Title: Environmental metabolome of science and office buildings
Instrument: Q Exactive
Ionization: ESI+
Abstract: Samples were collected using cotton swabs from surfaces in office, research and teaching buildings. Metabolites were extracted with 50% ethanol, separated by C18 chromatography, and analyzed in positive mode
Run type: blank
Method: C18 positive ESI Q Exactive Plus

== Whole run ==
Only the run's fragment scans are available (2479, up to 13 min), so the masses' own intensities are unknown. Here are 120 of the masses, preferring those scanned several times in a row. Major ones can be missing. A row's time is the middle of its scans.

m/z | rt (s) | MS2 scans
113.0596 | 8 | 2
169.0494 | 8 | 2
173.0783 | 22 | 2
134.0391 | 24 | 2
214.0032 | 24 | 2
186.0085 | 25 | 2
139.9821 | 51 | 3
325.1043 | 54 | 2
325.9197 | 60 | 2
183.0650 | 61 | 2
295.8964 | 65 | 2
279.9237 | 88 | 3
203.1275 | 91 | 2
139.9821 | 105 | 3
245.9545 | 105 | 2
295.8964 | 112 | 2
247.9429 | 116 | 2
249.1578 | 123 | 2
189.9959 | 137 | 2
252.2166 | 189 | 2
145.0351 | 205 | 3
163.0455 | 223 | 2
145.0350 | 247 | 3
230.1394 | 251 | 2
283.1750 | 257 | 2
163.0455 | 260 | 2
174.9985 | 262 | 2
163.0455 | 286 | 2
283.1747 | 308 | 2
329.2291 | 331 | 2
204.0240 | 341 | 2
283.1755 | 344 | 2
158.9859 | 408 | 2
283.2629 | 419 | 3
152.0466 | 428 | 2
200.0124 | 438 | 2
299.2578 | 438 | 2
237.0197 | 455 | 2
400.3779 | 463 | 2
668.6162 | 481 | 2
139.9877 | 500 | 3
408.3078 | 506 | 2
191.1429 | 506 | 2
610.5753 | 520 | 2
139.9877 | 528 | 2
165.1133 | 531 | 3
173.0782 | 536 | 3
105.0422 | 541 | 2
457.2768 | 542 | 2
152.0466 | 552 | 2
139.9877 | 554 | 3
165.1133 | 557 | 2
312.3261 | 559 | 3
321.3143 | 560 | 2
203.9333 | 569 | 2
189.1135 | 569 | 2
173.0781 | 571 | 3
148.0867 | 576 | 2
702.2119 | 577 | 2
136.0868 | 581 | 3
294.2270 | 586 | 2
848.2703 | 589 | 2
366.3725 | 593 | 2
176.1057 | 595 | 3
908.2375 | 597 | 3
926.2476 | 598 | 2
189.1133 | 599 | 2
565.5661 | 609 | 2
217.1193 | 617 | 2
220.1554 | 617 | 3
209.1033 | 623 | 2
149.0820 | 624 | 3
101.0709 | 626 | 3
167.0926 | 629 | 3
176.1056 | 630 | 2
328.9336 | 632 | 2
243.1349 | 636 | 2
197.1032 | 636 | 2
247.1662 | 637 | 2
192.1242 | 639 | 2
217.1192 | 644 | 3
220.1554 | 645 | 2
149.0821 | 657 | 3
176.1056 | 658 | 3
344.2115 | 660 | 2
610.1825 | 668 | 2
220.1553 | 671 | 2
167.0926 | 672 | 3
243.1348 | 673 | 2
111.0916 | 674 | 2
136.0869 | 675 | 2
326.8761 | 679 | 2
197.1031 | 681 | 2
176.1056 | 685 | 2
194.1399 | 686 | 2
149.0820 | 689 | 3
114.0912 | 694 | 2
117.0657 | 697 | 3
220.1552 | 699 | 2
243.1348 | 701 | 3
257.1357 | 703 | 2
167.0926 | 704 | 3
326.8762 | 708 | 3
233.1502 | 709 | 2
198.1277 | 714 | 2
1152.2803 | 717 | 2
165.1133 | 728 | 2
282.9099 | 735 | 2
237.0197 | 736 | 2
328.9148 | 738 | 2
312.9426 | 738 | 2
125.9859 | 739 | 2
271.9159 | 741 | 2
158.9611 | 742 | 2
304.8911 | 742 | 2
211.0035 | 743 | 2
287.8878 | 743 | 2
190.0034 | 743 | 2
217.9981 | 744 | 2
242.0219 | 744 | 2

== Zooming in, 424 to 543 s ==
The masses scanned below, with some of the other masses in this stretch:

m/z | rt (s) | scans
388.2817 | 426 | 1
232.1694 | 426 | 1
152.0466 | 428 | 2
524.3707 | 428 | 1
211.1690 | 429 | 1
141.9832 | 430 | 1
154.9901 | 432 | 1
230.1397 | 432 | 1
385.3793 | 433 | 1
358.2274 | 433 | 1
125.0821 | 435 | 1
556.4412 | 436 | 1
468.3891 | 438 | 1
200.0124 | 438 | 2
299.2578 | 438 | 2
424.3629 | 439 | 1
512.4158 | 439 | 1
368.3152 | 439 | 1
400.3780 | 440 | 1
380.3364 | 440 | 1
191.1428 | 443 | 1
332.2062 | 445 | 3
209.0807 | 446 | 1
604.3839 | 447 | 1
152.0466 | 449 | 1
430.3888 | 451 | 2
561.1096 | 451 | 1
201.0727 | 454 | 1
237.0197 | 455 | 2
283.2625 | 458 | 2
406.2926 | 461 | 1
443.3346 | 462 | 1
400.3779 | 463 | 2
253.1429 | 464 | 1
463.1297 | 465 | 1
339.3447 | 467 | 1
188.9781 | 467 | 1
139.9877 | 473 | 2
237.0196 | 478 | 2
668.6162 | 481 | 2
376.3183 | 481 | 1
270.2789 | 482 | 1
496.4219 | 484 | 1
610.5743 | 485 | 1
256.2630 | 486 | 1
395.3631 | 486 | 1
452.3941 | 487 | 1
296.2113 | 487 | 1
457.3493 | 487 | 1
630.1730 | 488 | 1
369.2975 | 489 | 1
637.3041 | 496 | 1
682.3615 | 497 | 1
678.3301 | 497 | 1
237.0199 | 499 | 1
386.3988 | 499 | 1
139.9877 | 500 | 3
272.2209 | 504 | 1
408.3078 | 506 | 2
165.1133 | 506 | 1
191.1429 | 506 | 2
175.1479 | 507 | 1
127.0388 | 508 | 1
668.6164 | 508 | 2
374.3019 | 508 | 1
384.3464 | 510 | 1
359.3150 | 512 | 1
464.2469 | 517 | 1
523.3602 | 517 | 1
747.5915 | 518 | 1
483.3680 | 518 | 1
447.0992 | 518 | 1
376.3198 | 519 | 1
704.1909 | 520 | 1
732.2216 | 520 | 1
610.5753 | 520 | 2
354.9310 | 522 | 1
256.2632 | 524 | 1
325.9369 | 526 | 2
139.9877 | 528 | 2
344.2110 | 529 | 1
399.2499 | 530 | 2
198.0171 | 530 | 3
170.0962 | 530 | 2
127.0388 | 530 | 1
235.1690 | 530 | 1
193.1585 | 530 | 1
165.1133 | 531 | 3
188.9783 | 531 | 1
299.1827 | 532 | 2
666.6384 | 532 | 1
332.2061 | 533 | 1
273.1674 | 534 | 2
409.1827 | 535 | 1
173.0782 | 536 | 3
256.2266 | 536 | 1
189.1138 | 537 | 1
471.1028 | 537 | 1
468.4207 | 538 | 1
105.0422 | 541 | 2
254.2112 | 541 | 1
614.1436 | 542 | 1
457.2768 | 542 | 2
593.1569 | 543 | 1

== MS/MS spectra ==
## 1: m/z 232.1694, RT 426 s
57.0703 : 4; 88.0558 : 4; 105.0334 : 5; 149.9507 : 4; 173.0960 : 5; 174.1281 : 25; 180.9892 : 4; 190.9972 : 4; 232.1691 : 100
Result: Ion C15H22NO+, likely [M+H]+ of C15H21NO; structure open.
Possible structures for C15H21NO [M+H]+ (probability): 0.34 Metazocine, CC1C2Cc3ccc(O)cc3C1(C)CCN2C; 0.66 other
Annotated peaks: 57.0703 = C4H9+; 105.0334 = C7H5O+; 173.0960 = C12H13O+; 174.1281 = C12H16N+; 232.1691 = C15H22NO+ (precursor)

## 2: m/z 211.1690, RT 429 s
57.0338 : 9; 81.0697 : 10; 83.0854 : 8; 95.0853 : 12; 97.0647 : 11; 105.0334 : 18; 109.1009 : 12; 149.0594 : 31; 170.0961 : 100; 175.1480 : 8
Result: Ion C13H23O2+, likely [M+H]+ of C13H22O2; structure open. Much of the strong signal is not assigned to this ion.

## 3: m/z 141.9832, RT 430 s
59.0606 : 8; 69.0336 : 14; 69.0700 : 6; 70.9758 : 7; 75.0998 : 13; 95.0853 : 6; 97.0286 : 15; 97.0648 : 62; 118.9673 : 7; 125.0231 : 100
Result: Likely copper adduct ion: CuC6H7+. This scan alone may not settle the call.

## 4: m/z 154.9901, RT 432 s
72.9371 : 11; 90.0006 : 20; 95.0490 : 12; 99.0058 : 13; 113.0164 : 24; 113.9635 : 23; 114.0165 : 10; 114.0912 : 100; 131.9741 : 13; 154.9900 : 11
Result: Likely inorganic or metal-containing ion. This scan alone may not settle the call.

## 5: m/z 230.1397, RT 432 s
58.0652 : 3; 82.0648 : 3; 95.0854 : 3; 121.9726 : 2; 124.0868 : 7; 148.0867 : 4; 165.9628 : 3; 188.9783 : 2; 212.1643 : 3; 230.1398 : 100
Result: Ion formula probably C12H16N5+.
Annotated peaks: 58.0652 = C3H8N+; 82.0648 = C5H8N+; 95.0854 = C7H11+; 124.0868 = C6H10N3+; 148.0867 = C8H10N3+; 230.1398 = C12H16N5+ (precursor)

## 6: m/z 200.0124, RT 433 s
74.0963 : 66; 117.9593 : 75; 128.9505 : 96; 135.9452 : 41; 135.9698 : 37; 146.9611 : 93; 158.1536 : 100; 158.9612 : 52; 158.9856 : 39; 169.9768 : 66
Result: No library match. No confident formula.

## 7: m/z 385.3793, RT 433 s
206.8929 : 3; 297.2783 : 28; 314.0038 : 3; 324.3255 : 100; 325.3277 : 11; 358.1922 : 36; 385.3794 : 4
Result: Ion formula probably C23H49N2O2+.
Possible structures for C23H48N2O2 [M+H]+ (probability): 0.49 N,N-dimethyl-3-(octadecanoylamino)propan-1-amine oxide, CCCCCCCCCCCCCCCCCC(=O)NCCC[N+](C)(C)[O-]; 0.51 other
Annotated peaks: 297.2783 = C19H37O2+; 324.3255 = C21H42NO+; 385.3794 = C23H49N2O2+ (precursor)

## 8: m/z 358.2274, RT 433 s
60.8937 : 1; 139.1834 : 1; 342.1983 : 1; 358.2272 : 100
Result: Composition C24H28N3+; not identified further. This scan alone may not settle the call.

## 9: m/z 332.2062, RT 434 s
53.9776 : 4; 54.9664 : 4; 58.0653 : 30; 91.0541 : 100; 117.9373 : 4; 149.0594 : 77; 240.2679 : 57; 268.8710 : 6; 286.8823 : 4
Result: Ion formula probably C16H30NO6+. This spectrum alone may not be enough to confirm it.
Annotated peaks: 58.0653 = C3H8N+; 91.0541 = C7H7+; 149.0594 = C9H9O2+

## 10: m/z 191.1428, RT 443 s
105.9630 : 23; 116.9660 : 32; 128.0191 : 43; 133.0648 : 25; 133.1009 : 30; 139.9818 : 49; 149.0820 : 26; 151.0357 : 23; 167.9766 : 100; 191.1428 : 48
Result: Composition C13H19O+; not identified further. Another ion of the same compound would help confirm this. Much of the strong signal is not assigned to this ion.

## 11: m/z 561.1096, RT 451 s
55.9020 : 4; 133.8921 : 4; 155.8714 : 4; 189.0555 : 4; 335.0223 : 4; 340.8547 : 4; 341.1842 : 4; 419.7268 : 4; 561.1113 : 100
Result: Likely inorganic or metal-containing ion.

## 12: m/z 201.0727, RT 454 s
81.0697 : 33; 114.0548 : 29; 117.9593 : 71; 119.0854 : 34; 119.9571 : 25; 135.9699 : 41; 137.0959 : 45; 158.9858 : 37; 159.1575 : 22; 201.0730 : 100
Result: Ion formula probably C7H14NaO5+. This spectrum alone may not be enough to confirm it. Much of the strong signal is not assigned to this ion.

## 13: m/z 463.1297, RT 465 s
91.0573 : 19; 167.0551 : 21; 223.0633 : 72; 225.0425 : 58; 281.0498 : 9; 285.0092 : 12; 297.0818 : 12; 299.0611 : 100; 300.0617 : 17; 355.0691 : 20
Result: Likely siloxane background ion.

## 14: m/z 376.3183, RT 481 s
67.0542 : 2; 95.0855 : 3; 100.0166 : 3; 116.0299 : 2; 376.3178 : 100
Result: Composition C22H43NNaO2+; not identified further. Another ion of the same compound would help confirm this.
Annotated peaks: 67.0542 = C5H7+; 95.0855 = C7H11+; 376.3178 = C22H43NNaO2+ (precursor)

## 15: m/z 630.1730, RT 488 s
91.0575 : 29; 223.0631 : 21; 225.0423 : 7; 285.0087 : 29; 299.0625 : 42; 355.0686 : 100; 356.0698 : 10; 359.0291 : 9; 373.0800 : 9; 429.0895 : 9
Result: Likely siloxane background ion.

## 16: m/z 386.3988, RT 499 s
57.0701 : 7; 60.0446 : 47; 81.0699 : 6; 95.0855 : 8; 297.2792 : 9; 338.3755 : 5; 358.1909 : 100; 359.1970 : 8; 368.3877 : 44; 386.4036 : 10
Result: Ion formula probably C24H52NO2+.

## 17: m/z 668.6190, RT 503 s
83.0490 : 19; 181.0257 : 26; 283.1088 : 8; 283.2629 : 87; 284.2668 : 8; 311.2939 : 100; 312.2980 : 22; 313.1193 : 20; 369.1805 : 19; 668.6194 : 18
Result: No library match. Formula candidates: C41H82NO5+, score 0.52. The first would be C41H78O5 as [M+NH4]+. If C41H82NO5+: peaks explained: 311.2939 C20H39O2+, 283.2629 C18H35O2+, 83.0490 C5H7O+.

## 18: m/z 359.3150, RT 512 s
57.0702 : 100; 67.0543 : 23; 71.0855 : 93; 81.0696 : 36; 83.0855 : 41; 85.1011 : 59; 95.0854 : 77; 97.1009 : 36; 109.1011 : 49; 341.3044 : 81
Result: Ion C21H43O4+, likely [M+H]+ of C21H42O4; structure open. Class: Glycerolipids.
Annotated peaks: 57.0702 = C4H9+; 67.0543 = C5H7+; 71.0855 = C5H11+; 81.0696 = C6H9+; 83.0855 = C6H11+; 85.1011 = C6H13+; 95.0854 = C7H11+; 97.1009 = C7H13+; 109.1011 = C8H13+; 341.3044 = C21H41O3+

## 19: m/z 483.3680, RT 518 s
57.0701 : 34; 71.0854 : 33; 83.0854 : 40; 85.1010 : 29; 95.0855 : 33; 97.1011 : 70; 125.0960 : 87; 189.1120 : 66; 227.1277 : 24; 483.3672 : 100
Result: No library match. Formula candidates: C28H51O6+, score 0.89. The first would be C28H50O6 as [M+H]+. If C28H51O6+: assigned ions: 227.1277 C12H19O4+, 189.1120 C9H17O4+, 125.0960 C8H13O+, 97.1011 C7H13+, 95.0855 C7H11+, 85.1010 C6H13+, 83.0854 C6H11+, 71.0854 C5H11+, 57.0701 C4H9+.

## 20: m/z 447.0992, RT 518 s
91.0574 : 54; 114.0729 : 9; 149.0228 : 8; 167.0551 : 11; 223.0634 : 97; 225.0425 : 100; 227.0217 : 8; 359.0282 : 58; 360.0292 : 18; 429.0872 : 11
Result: Likely siloxane background ion.

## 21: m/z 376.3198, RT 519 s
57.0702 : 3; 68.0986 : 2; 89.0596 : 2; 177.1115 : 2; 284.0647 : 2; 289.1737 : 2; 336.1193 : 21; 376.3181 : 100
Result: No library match. No confident formula. By mass alone: 89.0596 C4H9O2+, 57.0702 C4H9+.

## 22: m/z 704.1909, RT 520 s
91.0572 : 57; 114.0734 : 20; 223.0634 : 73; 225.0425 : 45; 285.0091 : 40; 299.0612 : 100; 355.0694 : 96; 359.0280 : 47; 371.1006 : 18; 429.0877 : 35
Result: Likely siloxane background ion.

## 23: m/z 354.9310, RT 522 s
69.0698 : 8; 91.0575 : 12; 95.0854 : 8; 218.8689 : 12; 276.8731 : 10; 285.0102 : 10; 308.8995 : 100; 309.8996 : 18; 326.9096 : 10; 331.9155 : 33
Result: Likely inorganic or metal-containing ion.

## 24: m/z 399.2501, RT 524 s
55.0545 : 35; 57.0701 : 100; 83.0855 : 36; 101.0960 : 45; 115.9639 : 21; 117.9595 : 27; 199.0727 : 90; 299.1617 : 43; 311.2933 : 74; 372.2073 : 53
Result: [M+H]+ of C18H39O7P, probably Tri(butoxyethyl)phosphate, CCCCOCCOP(=O)(OCCOCCCC)OCCOCCCC. Class: Organic phosphoric acids and derivatives.
Possible structures for C18H39O7P [M+H]+ (probability): 0.89 Tri(butoxyethyl)phosphate, CCCCOCCOP(=O)(OCCOCCCC)OCCOCCCC; 0.11 other
Annotated peaks: 55.0545 = C4H7+; 57.0701 = C4H9+ (piece *CCCC); 83.0855 = C6H11+; 101.0960 = C6H13O+ (piece *CCOCCCC); 199.0727 = C6H16O5P+; 299.1617 = C12H28O6P+ (piece *OP(=O)(OCCOCCCC)OCCOCCCC)

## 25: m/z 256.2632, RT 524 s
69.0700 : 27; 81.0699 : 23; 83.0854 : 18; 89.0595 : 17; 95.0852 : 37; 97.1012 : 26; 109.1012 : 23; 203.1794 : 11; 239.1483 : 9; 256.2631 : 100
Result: Ion C16H34NO+, likely [M+H]+ of C16H33NO; structure open.
Annotated peaks: 69.0700 = C5H9+; 81.0699 = C6H9+; 83.0854 = C6H11+; 95.0852 = C7H11+; 97.1012 = C7H13+; 109.1012 = C8H13+; 256.2631 = C16H34NO+ (precursor)

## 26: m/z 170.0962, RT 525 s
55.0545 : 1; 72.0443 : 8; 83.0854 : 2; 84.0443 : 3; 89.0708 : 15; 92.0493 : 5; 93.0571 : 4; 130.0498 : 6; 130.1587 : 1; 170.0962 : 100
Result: Composition C12H12N+; not identified further.

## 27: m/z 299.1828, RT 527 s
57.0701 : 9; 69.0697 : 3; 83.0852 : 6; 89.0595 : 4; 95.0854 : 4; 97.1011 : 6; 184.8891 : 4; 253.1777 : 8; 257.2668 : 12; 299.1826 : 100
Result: Ion formula probably C14H28NaO5+. This scan alone may not settle the call.
Possible structures for C14H28O5 [M+Na]+ (probability): 0.12 2,3,14-trihydroxytetradecanoic acid, O=C(O)C(O)C(O)CCCCCCCCCCCO; 0.88 other
Annotated peaks: 57.0701 = C4H9+; 69.0697 = C5H9+; 83.0852 = C6H11+; 89.0595 = C4H9O2+; 95.0854 = C7H11+; 97.1011 = C7H13+; 253.1777 = C13H26NaO3+; 299.1826 = C14H28NaO5+ (precursor)

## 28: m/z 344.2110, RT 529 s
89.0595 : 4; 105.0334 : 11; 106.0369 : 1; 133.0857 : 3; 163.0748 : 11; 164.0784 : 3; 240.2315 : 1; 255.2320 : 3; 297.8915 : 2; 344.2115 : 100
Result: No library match. No confident formula. By mass alone: 133.0857 C6H13O3+, 89.0595 C4H9O2+. Commonly read as 133.0857 (polyethylene glycol unit), 89.0595 (polyethylene glycol unit), though other structures fit.

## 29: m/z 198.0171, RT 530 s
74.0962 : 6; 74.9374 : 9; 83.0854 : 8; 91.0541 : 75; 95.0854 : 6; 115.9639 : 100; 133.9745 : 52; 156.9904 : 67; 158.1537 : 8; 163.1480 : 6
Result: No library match. No confident formula.

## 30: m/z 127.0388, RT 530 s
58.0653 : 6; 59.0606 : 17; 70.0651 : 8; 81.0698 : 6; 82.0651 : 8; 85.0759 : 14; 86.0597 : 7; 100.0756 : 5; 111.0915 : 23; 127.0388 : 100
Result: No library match. No confident formula.

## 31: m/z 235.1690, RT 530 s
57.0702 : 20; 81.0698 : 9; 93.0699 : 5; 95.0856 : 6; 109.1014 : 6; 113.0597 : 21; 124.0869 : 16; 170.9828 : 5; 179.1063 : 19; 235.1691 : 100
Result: Ion C15H23O2+, likely [M+H]+ of C15H22O2; structure open.
Possible structures for C15H22O2 [M+H]+ (probability): 0.32 3,5-Ditert-butyl-4-hydroxybenzaldehyde, CC(C)(C)c1cc(C=O)cc(C(C)(C)C)c1O; 0.09 3,5-Di-tert-butylsalicylaldehyde, CC(C)(C)c1cc(C=O)c(O)c(C(C)(C)C)c1; 0.59 other
Annotated peaks: 57.0702 = C4H9+; 81.0698 = C6H9+; 93.0699 = C7H9+; 95.0856 = C7H11+; 109.1014 = C8H13+; 113.0597 = C6H9O2+; 179.1063 = C11H15O2+; 235.1691 = C15H23O2+ (precursor)

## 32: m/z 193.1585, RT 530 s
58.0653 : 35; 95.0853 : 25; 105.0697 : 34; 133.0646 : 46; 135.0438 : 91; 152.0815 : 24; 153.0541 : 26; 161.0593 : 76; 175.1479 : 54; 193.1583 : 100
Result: Composition C13H21O+; not identified further.

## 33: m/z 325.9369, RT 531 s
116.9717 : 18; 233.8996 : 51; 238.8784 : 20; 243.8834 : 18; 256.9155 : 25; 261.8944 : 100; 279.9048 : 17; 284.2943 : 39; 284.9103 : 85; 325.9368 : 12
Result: Likely inorganic or metal-containing ion.

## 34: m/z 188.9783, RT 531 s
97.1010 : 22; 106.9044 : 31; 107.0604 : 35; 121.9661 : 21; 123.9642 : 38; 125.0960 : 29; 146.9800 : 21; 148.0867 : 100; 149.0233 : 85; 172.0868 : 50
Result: Likely inorganic or metal-containing ion. This scan alone may not settle the call.

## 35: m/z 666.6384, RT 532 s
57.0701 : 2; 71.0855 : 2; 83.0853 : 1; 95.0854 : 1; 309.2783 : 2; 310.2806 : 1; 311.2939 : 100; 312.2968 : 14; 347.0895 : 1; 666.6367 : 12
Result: Ion formula probably C42H84NO4+.
Annotated peaks: 311.2939 = C20H39O2+; 666.6367 = C42H84NO4+ (precursor)

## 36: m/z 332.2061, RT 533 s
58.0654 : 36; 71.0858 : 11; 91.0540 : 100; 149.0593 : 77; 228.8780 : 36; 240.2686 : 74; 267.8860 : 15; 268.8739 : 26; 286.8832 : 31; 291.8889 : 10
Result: Ion formula probably C16H30NO6+. This spectrum alone may not be enough to confirm it.
Annotated peaks: 58.0654 = C3H8N+; 71.0858 = C5H11+; 91.0540 = C7H7+; 149.0593 = C9H9O2+

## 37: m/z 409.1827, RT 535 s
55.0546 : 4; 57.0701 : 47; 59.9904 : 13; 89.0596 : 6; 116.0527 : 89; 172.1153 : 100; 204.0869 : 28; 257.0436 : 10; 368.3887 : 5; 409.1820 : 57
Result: Ion formula probably C19H30NaO8+. Another ion of the same compound would help confirm this. Much of the strong signal is not assigned to this ion.

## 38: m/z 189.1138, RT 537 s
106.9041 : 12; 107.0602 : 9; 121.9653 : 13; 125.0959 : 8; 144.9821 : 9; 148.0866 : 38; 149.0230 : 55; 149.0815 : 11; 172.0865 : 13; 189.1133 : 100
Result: Ion formula probably C10H13N4+.

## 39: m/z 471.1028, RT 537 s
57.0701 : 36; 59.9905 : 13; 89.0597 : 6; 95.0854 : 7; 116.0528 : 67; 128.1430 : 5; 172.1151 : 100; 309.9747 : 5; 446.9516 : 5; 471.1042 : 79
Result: Likely aluminium adduct ion: AlC17H25O12Na+.

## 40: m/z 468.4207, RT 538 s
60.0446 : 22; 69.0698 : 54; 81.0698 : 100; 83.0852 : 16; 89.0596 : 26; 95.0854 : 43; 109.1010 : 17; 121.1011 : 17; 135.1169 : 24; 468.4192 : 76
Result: Ion formula probably C32H54NO+.
Annotated peaks: 60.0446 = C2H6NO+; 69.0698 = C5H9+; 81.0698 = C6H9+; 83.0852 = C6H11+; 95.0854 = C7H11+; 109.1010 = C8H13+; 121.1011 = C9H13+; 135.1169 = C10H15+; 468.4192 = C32H54NO+ (precursor)

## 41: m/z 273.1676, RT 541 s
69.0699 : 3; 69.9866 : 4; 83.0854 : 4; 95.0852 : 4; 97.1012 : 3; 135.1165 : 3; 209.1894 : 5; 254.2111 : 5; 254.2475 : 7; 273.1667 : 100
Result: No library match. No confident formula. By mass alone: 135.1165 C10H15+, 97.1012 C7H13+, 95.0852 C7H11+, 83.0854 C6H11+, 69.0699 C5H9+.

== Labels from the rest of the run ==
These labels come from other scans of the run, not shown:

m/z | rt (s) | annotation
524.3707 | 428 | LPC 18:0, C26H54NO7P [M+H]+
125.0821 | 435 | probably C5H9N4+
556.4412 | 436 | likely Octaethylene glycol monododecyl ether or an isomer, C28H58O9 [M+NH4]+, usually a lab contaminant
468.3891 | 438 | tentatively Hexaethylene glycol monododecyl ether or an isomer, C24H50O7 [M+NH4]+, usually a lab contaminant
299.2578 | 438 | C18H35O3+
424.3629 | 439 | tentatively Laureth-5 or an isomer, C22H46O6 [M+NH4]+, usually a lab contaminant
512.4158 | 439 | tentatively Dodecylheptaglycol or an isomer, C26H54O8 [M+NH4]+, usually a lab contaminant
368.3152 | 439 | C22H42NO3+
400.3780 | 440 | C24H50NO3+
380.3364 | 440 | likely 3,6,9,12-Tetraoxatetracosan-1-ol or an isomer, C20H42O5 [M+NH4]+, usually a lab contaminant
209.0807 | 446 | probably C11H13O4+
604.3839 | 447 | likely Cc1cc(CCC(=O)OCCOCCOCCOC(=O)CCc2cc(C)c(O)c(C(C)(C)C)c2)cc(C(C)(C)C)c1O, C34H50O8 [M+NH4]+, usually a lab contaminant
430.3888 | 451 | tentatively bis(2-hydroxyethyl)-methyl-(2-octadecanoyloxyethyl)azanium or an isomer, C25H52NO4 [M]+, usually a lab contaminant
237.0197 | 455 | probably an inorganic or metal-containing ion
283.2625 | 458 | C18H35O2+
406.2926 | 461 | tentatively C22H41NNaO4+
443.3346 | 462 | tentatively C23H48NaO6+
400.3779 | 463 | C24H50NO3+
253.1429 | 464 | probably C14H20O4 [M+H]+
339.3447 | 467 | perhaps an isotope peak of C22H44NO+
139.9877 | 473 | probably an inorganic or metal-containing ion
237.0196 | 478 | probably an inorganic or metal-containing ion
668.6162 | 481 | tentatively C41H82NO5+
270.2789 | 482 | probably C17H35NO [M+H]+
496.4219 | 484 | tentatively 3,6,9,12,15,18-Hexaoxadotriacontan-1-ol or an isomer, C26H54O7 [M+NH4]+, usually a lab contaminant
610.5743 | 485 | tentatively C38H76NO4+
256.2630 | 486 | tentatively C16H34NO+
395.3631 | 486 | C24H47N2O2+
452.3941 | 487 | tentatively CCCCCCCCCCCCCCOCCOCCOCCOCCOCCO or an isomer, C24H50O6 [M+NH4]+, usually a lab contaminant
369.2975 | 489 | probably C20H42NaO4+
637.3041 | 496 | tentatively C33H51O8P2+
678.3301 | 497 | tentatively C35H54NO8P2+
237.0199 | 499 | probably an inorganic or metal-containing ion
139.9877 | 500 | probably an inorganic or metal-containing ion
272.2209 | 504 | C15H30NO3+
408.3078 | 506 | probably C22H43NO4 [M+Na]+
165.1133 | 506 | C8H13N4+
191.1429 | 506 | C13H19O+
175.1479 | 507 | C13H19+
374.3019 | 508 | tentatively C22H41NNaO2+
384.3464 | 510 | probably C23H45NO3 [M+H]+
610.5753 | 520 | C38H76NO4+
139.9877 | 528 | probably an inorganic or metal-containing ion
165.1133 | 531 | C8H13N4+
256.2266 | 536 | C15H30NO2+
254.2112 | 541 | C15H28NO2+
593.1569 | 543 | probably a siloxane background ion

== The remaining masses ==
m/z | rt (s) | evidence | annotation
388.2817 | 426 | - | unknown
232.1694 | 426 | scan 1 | probably C15H21NO [M+H]+
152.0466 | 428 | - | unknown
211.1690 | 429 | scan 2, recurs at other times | probably C13H22O2 [M+H]+ (the spectrum may be mixed) (perhaps background, or a peak's tail)
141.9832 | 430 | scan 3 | probably a copper adduct ion
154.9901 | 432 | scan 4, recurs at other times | probably an inorganic or metal-containing ion (perhaps background, or a peak's tail)
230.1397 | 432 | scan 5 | tentatively C12H16N5+
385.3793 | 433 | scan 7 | tentatively C23H49N2O2+
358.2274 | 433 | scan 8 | probably C24H28N3+
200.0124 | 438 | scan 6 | unknown
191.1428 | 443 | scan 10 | probably C13H19O+ (the spectrum may be mixed)
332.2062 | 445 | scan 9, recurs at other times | tentatively C16H30NO6+ (perhaps background, or a peak's tail)
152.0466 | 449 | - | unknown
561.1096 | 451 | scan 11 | probably an inorganic or metal-containing ion
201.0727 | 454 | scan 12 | tentatively C7H14NaO5+ (the spectrum may be mixed)
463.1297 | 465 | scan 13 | probably a siloxane background ion
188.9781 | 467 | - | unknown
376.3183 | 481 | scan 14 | probably C22H43NNaO2+
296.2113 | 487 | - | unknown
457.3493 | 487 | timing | probably [M+Na]+ of the molecule that gives 452.3941 (tentatively CCCCCCCCCCCCCCOCCOCCOCCOCCOCCO or an isomer), usually a lab contaminant
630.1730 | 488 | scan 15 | probably a siloxane background ion
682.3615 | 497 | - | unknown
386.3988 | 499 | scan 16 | tentatively C24H52NO2+
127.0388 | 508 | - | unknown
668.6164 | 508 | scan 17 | unknown
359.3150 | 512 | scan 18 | probably C21H42O4 [M+H]+
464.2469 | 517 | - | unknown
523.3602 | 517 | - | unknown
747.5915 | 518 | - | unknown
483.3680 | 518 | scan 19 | unknown
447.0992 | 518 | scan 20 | probably a siloxane background ion
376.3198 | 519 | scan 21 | unknown
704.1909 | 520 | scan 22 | probably a siloxane background ion
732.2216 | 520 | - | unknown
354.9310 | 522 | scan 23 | probably an inorganic or metal-containing ion
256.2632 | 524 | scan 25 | probably C16H33NO [M+H]+
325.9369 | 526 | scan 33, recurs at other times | probably an inorganic or metal-containing ion (perhaps background, or a peak's tail)
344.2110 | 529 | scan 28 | unknown
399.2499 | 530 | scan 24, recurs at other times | likely Tri(butoxyethyl)phosphate, C18H39O7P [M+H]+, usually a lab contaminant (perhaps background, or a peak's tail)
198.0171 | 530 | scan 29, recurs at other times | unknown (perhaps background, or a peak's tail)
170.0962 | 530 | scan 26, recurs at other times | probably C12H12N+ (perhaps background, or a peak's tail)
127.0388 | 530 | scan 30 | unknown
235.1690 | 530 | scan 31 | probably C15H22O2 [M+H]+
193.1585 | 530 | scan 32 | probably C13H21O+
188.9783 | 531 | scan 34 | probably an inorganic or metal-containing ion
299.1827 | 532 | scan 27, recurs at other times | tentatively C14H28NaO5+ (perhaps background, or a peak's tail)
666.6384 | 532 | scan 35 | tentatively C42H84NO4+
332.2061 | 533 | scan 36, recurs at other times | tentatively C16H30NO6+ (perhaps background, or a peak's tail)
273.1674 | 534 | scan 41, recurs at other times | unknown (perhaps background, or a peak's tail)
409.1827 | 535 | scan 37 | tentatively C19H30NaO8+ (the spectrum may be mixed)
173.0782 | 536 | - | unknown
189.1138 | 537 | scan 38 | tentatively C10H13N4+
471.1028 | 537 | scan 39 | probably an aluminium adduct ion
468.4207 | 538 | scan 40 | tentatively C32H54NO+
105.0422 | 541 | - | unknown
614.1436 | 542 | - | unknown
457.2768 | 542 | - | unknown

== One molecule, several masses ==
- At 487 s, 2 masses probably come from one molecule, tentatively CCCCCCCCCCCCCCOCCOCCOCCOCCOCCO or an isomer (C24H50O6), usually a lab contaminant: 452.3941 [M+NH4]+ and 457.3493 [M+Na]+.